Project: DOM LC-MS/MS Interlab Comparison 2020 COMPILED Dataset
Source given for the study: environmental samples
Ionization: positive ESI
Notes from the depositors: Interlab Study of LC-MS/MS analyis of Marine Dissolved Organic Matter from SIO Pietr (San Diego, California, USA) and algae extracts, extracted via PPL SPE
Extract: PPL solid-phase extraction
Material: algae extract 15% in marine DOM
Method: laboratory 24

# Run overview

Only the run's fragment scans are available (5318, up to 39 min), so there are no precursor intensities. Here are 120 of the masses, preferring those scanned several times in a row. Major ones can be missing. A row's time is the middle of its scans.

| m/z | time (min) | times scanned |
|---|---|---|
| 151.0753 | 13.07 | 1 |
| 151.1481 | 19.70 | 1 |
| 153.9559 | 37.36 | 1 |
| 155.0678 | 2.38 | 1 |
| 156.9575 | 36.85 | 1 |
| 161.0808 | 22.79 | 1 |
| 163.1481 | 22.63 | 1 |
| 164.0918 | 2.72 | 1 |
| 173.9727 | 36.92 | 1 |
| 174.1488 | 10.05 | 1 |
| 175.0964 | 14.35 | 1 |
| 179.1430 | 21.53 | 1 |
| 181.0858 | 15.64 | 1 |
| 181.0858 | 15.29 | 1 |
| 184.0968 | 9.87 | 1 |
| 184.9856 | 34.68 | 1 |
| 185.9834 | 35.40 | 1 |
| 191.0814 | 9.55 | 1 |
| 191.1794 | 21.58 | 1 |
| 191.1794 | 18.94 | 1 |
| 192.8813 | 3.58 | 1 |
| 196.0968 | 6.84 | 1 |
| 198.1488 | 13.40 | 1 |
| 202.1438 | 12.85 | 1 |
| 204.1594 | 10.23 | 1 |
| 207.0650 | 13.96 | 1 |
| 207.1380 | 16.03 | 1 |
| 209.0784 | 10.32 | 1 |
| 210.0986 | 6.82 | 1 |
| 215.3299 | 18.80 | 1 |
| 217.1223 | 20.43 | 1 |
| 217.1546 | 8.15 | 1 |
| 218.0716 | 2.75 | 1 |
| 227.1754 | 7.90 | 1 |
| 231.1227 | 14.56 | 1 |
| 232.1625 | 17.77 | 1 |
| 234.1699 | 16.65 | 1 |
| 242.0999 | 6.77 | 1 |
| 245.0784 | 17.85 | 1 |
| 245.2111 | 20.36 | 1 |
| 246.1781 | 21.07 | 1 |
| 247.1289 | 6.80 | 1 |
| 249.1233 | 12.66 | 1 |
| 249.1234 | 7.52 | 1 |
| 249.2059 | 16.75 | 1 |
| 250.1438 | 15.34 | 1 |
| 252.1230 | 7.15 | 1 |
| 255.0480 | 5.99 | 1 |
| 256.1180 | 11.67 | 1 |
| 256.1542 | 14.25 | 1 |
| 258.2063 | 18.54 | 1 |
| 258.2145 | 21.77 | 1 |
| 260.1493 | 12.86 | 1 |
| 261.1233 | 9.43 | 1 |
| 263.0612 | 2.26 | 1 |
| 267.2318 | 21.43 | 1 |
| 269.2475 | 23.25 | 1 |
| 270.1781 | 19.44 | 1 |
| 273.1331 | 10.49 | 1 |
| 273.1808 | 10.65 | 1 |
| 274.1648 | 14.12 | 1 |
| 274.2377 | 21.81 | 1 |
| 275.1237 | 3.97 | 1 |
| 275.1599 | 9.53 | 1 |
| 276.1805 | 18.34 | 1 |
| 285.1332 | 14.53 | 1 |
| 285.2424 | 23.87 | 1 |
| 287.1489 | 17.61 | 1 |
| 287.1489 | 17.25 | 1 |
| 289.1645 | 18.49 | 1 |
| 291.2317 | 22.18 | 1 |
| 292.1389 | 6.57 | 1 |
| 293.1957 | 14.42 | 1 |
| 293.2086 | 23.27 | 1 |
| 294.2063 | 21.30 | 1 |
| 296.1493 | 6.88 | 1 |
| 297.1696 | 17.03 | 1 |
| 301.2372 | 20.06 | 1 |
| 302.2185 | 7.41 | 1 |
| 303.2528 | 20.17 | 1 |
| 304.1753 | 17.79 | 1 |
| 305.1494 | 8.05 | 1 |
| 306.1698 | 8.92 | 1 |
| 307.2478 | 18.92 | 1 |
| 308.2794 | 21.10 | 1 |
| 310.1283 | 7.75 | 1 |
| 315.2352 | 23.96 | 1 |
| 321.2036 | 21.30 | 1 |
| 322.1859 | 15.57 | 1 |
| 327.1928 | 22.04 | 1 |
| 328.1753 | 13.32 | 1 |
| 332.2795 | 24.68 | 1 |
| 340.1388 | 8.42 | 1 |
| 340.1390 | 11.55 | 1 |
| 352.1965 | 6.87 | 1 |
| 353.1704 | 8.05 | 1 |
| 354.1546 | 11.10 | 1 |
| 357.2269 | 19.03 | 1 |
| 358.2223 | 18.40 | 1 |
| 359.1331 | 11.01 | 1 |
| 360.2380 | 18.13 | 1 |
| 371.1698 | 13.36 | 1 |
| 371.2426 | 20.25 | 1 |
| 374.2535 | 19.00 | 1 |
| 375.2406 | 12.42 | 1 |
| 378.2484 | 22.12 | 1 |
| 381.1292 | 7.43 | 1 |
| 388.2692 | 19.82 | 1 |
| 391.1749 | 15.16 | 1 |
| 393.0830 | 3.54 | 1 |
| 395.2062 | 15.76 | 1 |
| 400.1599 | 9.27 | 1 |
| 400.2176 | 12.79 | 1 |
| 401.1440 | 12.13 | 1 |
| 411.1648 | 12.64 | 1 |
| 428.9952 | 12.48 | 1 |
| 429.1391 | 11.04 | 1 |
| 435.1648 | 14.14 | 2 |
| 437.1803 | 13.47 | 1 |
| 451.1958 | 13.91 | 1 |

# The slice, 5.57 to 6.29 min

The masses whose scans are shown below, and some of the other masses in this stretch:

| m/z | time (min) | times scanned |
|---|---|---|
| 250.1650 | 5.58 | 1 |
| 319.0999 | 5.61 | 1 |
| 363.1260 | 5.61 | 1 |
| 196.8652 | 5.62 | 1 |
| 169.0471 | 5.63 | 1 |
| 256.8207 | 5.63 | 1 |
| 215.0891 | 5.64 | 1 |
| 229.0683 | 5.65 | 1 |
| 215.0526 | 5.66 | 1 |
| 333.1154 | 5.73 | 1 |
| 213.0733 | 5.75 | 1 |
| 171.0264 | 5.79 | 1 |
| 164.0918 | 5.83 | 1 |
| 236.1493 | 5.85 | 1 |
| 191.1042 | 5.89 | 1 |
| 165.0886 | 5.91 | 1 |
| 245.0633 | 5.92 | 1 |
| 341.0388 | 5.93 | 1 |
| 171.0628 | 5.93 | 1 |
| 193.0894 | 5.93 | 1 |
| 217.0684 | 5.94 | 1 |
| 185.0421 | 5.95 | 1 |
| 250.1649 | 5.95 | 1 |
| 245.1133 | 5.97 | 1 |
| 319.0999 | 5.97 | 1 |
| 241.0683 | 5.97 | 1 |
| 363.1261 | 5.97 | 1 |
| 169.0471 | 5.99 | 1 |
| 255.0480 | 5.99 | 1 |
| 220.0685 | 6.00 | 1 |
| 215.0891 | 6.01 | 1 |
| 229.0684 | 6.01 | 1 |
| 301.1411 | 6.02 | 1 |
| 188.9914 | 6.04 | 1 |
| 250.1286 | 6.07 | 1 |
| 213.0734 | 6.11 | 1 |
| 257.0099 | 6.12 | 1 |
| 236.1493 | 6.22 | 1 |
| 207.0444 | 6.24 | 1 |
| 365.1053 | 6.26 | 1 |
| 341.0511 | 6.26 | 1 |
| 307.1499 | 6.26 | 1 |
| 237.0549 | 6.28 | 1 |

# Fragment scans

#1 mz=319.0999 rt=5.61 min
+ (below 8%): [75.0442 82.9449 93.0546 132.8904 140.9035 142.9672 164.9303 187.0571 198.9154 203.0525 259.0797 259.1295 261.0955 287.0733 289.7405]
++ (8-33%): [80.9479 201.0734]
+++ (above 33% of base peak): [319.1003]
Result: C11H20NaO9+; most likely C11H20O9 as [M+Na]+. No structure assigned.

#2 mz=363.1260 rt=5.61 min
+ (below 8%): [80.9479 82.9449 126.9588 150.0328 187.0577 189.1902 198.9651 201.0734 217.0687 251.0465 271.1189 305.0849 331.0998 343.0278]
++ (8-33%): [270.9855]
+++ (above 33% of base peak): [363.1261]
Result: C13H24NaO10+; most likely C13H24O10 as [M+Na]+. No structure assigned.

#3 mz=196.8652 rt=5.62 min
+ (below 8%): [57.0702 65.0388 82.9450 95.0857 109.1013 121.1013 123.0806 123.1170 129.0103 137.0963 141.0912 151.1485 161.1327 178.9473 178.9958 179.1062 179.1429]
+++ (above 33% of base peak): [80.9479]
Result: Formula: undetermined. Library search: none.

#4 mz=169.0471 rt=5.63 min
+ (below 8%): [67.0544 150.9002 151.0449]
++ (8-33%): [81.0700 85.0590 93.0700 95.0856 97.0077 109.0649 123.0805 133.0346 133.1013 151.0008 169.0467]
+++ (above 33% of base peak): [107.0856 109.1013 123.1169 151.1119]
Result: Best ion formula, uncertain: C6H10NaO4+. Much of the strong signal is not assigned to this ion.

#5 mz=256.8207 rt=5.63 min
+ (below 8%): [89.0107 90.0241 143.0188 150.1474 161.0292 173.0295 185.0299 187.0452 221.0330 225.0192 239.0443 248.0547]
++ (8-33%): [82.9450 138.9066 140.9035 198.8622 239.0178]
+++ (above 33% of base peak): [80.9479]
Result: Reads as inorganic or metal-containing ion. Estimated probability 0.80.

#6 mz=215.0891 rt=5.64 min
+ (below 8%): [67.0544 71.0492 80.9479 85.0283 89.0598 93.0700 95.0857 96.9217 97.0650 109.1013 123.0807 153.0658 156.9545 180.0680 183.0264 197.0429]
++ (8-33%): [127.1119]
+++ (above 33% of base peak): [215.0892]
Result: Best ion formula, uncertain: C8H16NaO5+. The call may need more than this one scan. Estimated probability 0.74.
Peak assignments:
215.0892 C8H16NaO5+ (precursor)
123.0807 C8H11O+
97.0650 C6H9O+
95.0857 C7H11+
93.0700 C7H9+
89.0598 C4H9O2+
85.0283 C4H5O2+
71.0492 C4H7O+
67.0544 C5H7+

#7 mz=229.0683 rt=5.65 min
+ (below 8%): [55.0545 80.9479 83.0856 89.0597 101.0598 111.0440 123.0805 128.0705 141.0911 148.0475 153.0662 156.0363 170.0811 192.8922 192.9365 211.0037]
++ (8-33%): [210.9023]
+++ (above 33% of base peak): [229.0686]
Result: Composition C8H14NaO6+; not identified further. A better scan would help confirm this.

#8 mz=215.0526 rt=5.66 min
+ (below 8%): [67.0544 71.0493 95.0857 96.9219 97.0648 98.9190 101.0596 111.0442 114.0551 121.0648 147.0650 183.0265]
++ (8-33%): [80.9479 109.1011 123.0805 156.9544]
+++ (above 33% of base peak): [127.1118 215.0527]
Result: Best ion formula, uncertain: C7H12NaO6+.

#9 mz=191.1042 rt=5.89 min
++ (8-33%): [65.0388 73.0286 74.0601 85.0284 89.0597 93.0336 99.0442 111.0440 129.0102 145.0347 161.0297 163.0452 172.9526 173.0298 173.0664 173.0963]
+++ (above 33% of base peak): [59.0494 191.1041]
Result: Best ion formula, uncertain: C10H16NaO2+.

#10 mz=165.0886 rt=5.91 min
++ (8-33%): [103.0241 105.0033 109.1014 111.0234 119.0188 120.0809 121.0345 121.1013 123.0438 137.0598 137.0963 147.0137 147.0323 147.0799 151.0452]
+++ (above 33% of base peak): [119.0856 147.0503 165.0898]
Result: Best ion formula, uncertain: C10H13O2+.

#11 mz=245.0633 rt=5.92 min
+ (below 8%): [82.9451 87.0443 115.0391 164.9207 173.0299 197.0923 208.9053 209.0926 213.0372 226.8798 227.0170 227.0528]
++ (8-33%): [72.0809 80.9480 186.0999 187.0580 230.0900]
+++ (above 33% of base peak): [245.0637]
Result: Precursor loses H2O to 227.0528, CH4O to 213.0372. Low-mass fragments fit 115.0391 C5H7O3+, 87.0443 C4H7O2+. Formula: undetermined. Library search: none.

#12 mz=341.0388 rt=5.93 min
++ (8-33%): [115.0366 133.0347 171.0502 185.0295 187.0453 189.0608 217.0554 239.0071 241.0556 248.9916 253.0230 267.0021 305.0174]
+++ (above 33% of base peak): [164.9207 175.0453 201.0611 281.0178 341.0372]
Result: Precursor loses 2 H2O to 305.0174, C2H4O2 to 281.0178. Formula: undetermined. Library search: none.

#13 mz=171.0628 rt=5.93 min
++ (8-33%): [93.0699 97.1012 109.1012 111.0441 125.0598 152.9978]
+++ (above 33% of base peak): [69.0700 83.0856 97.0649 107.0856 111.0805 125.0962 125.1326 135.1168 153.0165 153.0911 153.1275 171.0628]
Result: C6H12NaO4+; most likely C6H12O4 as [M+Na]+. No structure assigned.

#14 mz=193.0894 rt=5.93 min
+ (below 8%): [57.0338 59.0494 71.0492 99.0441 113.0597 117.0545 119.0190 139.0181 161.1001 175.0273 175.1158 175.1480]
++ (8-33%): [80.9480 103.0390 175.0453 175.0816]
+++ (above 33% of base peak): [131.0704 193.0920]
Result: Tentative formulas, best first: C8H17O3S+ 0.81. Top candidate: [M+H]+ of C8H16O3S. Assuming C8H17O3S+: peaks explained: 131.0704 C6H11O3+, 113.0597 C6H9O2+, 103.0390 C4H7O3+, 71.0492 C4H7O+, 59.0494 C3H7O+, 57.0338 C3H5O+. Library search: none.

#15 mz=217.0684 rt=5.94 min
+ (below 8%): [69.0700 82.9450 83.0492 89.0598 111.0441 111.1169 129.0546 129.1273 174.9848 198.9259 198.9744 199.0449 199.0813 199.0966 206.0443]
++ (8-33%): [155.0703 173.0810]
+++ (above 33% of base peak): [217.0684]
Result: Best ion formula, uncertain: C7H14NaO6+. May be an in-source fragment.

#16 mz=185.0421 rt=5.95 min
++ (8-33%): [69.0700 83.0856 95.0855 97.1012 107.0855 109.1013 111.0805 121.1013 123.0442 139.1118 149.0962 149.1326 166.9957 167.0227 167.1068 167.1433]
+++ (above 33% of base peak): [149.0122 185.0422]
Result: Composition C6H10NaO5+; not identified further.

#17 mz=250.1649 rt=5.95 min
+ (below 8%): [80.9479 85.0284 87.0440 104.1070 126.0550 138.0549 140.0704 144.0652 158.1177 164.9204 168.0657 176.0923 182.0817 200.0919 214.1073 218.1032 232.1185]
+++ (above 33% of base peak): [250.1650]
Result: Precursor loses C6H10O4 to 104.1070. Low-mass fragments fit 158.1177 C8H16NO2+, 104.1070 C5H14NO+, 87.0440 C4H7O2+. Often a marker: 104.1070 (choline); isomers are possible. Formula: undetermined. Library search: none.

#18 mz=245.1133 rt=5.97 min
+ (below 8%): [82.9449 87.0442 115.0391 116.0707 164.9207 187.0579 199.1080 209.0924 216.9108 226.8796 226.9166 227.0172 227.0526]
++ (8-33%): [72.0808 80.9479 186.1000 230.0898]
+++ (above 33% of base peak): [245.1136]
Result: Composition C10H17N2O5+; not identified further. Estimated probability 0.99.
Peak assignments:
245.1136 C10H17N2O5+ (precursor)
230.0898 C9H14N2O5+•
209.0924 C10H13N2O3+
199.1080 C9H15N2O3+
116.0707 C5H10NO2+
115.0391 C5H7O3+
87.0442 C4H7O2+
72.0808 C4H10N+

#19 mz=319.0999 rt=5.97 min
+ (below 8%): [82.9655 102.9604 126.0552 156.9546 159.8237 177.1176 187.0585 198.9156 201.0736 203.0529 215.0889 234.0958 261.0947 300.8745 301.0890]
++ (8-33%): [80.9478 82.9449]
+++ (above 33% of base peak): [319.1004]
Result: C11H20NaO9+; most likely C11H20O9 as [M+Na]+. No structure assigned.

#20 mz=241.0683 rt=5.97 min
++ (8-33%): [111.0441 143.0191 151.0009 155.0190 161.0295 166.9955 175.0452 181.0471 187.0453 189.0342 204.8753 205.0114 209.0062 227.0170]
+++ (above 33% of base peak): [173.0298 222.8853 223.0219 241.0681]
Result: Composition C9H14NaO6+; not identified further.

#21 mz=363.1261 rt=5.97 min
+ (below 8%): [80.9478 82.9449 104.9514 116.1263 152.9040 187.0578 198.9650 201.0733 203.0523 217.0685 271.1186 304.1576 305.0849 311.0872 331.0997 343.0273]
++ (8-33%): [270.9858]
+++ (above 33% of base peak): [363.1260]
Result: C13H24NaO10+; most likely C13H24O10 as [M+Na]+. No structure assigned.

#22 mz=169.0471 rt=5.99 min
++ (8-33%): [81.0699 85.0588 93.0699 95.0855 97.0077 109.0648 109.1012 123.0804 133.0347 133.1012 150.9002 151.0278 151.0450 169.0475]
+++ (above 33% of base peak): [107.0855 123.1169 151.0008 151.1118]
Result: Best ion formula, uncertain: C6H10NaO4+. Much of the strong signal is not assigned to this ion.

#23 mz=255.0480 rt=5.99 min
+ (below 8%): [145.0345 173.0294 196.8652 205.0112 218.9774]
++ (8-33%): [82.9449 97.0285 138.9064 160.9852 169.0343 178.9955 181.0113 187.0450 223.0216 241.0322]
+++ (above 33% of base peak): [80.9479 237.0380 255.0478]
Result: Precursor loses H2O to 237.0380, CH4O to 223.0216. Low-mass fragments fit 97.0285 C5H5O2+. Formula: undetermined. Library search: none.

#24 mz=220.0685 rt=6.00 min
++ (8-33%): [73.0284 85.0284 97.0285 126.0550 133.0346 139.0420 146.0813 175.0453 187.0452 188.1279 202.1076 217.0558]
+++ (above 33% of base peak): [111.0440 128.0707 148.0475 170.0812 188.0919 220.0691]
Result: Low-mass fragments fit 146.0813 C6H12NO3+, 128.0707 C6H10NO2+, 126.0550 C6H8NO2+, 111.0440 C6H7O2+, 97.0285 C5H5O2+, 85.0284 C4H5O2+, 73.0284 C3H5O2+. Formula: undetermined. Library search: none.

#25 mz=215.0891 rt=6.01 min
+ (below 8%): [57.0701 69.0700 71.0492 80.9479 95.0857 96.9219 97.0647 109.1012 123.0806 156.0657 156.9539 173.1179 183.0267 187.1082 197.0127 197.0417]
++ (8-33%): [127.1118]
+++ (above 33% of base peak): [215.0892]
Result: Best ion formula, uncertain: C8H16NaO5+. The call may need more than this one scan. Estimated probability 0.74.
Peak assignments:
215.0892 C8H16NaO5+ (precursor)
123.0806 C8H11O+
97.0647 C6H9O+
95.0857 C7H11+
71.0492 C4H7O+
69.0700 C5H9+
57.0701 C4H9+

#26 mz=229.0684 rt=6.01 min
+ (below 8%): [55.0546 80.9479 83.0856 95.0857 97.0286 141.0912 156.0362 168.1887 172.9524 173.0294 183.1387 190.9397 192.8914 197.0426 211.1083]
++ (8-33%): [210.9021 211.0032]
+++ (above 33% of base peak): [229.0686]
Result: Composition C8H14NaO6+; not identified further. A better scan would help confirm this.

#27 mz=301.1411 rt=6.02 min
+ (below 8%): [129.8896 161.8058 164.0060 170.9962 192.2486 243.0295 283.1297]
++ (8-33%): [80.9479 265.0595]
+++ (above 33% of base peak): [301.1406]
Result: Composition C16H22NaO4+; not identified further. Another ion of the same compound would help confirm this.

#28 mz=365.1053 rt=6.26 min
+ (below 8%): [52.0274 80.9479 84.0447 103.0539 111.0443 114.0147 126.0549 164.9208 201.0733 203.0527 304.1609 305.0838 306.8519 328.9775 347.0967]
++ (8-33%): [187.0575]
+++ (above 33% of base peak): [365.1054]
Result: C12H22NaO11+; most likely C12H22O11 as [M+Na]+. No structure assigned. Estimated probability 0.94.
Peak assignments:
365.1054 C12H22NaO11+ (precursor)
305.0838 C10H18NaO9+
203.0527 C6H12NaO6+
201.0733 C7H14NaO5+
187.0575 C6H12NaO5+
111.0443 C6H7O2+
103.0539 C8H7+

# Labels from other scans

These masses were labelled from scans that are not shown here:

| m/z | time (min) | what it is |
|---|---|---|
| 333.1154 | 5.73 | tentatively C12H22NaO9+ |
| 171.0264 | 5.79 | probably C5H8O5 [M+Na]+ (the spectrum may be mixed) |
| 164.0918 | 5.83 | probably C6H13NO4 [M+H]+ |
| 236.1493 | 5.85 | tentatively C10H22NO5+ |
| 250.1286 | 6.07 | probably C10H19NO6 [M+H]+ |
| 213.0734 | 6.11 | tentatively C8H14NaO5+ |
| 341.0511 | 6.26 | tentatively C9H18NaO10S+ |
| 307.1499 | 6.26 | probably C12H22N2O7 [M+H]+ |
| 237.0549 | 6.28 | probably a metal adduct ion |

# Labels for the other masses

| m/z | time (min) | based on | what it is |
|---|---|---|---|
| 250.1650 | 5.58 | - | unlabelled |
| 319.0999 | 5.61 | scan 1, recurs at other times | probably C11H20O9 [M+Na]+ (perhaps background, or a peak's tail) |
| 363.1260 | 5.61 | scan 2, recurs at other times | probably C13H24O10 [M+Na]+ (perhaps background, or a peak's tail) |
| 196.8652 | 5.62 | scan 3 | unlabelled |
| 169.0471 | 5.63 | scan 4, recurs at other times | tentatively C6H10NaO4+ (the spectrum may be mixed) (perhaps background, or a peak's tail) |
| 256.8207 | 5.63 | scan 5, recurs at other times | probably an inorganic or metal-containing ion (perhaps background, or a peak's tail) |
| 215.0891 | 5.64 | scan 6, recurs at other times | tentatively C8H16NaO5+ (perhaps background, or a peak's tail) |
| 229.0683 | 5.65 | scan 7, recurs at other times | probably C8H14NaO6+ (perhaps background, or a peak's tail) |
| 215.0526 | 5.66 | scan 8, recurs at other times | tentatively C7H12NaO6+ (perhaps background, or a peak's tail) |
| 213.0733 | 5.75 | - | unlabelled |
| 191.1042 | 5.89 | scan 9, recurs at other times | tentatively C10H16NaO2+ (perhaps background, or a peak's tail) |
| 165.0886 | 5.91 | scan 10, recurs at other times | tentatively C10H13O2+ (perhaps background, or a peak's tail) |
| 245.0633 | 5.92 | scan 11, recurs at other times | unlabelled (perhaps background, or a peak's tail) |
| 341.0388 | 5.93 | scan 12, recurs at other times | unlabelled (perhaps background, or a peak's tail) |
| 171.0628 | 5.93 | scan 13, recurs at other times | probably C6H12O4 [M+Na]+ (perhaps background, or a peak's tail) |
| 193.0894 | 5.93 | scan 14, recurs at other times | unlabelled (perhaps background, or a peak's tail) |
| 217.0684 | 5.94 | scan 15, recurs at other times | tentatively C7H14NaO6+ (perhaps background, or a peak's tail) |
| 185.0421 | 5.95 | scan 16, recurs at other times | probably C6H10NaO5+ (perhaps background, or a peak's tail) |
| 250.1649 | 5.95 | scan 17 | unlabelled |
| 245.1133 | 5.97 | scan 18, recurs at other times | C10H17N2O5+ (perhaps background, or a peak's tail) |
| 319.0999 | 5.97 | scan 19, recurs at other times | probably C11H20O9 [M+Na]+ (perhaps background, or a peak's tail) |
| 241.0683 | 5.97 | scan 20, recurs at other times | probably C9H14NaO6+ (perhaps background, or a peak's tail) |
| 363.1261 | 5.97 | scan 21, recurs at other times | probably C13H24O10 [M+Na]+ (perhaps background, or a peak's tail) |
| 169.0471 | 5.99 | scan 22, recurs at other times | tentatively C6H10NaO4+ (the spectrum may be mixed) (perhaps background, or a peak's tail) |
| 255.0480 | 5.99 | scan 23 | unlabelled |
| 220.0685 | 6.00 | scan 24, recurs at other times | unlabelled (perhaps background, or a peak's tail) |
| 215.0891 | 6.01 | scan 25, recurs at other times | tentatively C8H16NaO5+ (perhaps background, or a peak's tail) |
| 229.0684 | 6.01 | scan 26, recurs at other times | probably C8H14NaO6+ (perhaps background, or a peak's tail) |
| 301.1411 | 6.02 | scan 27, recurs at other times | probably C16H22NaO4+ (perhaps background, or a peak's tail) |
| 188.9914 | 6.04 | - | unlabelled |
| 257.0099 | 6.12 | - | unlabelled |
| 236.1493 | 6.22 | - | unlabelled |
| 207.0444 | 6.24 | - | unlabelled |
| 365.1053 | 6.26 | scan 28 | probably C12H22O11 [M+Na]+ |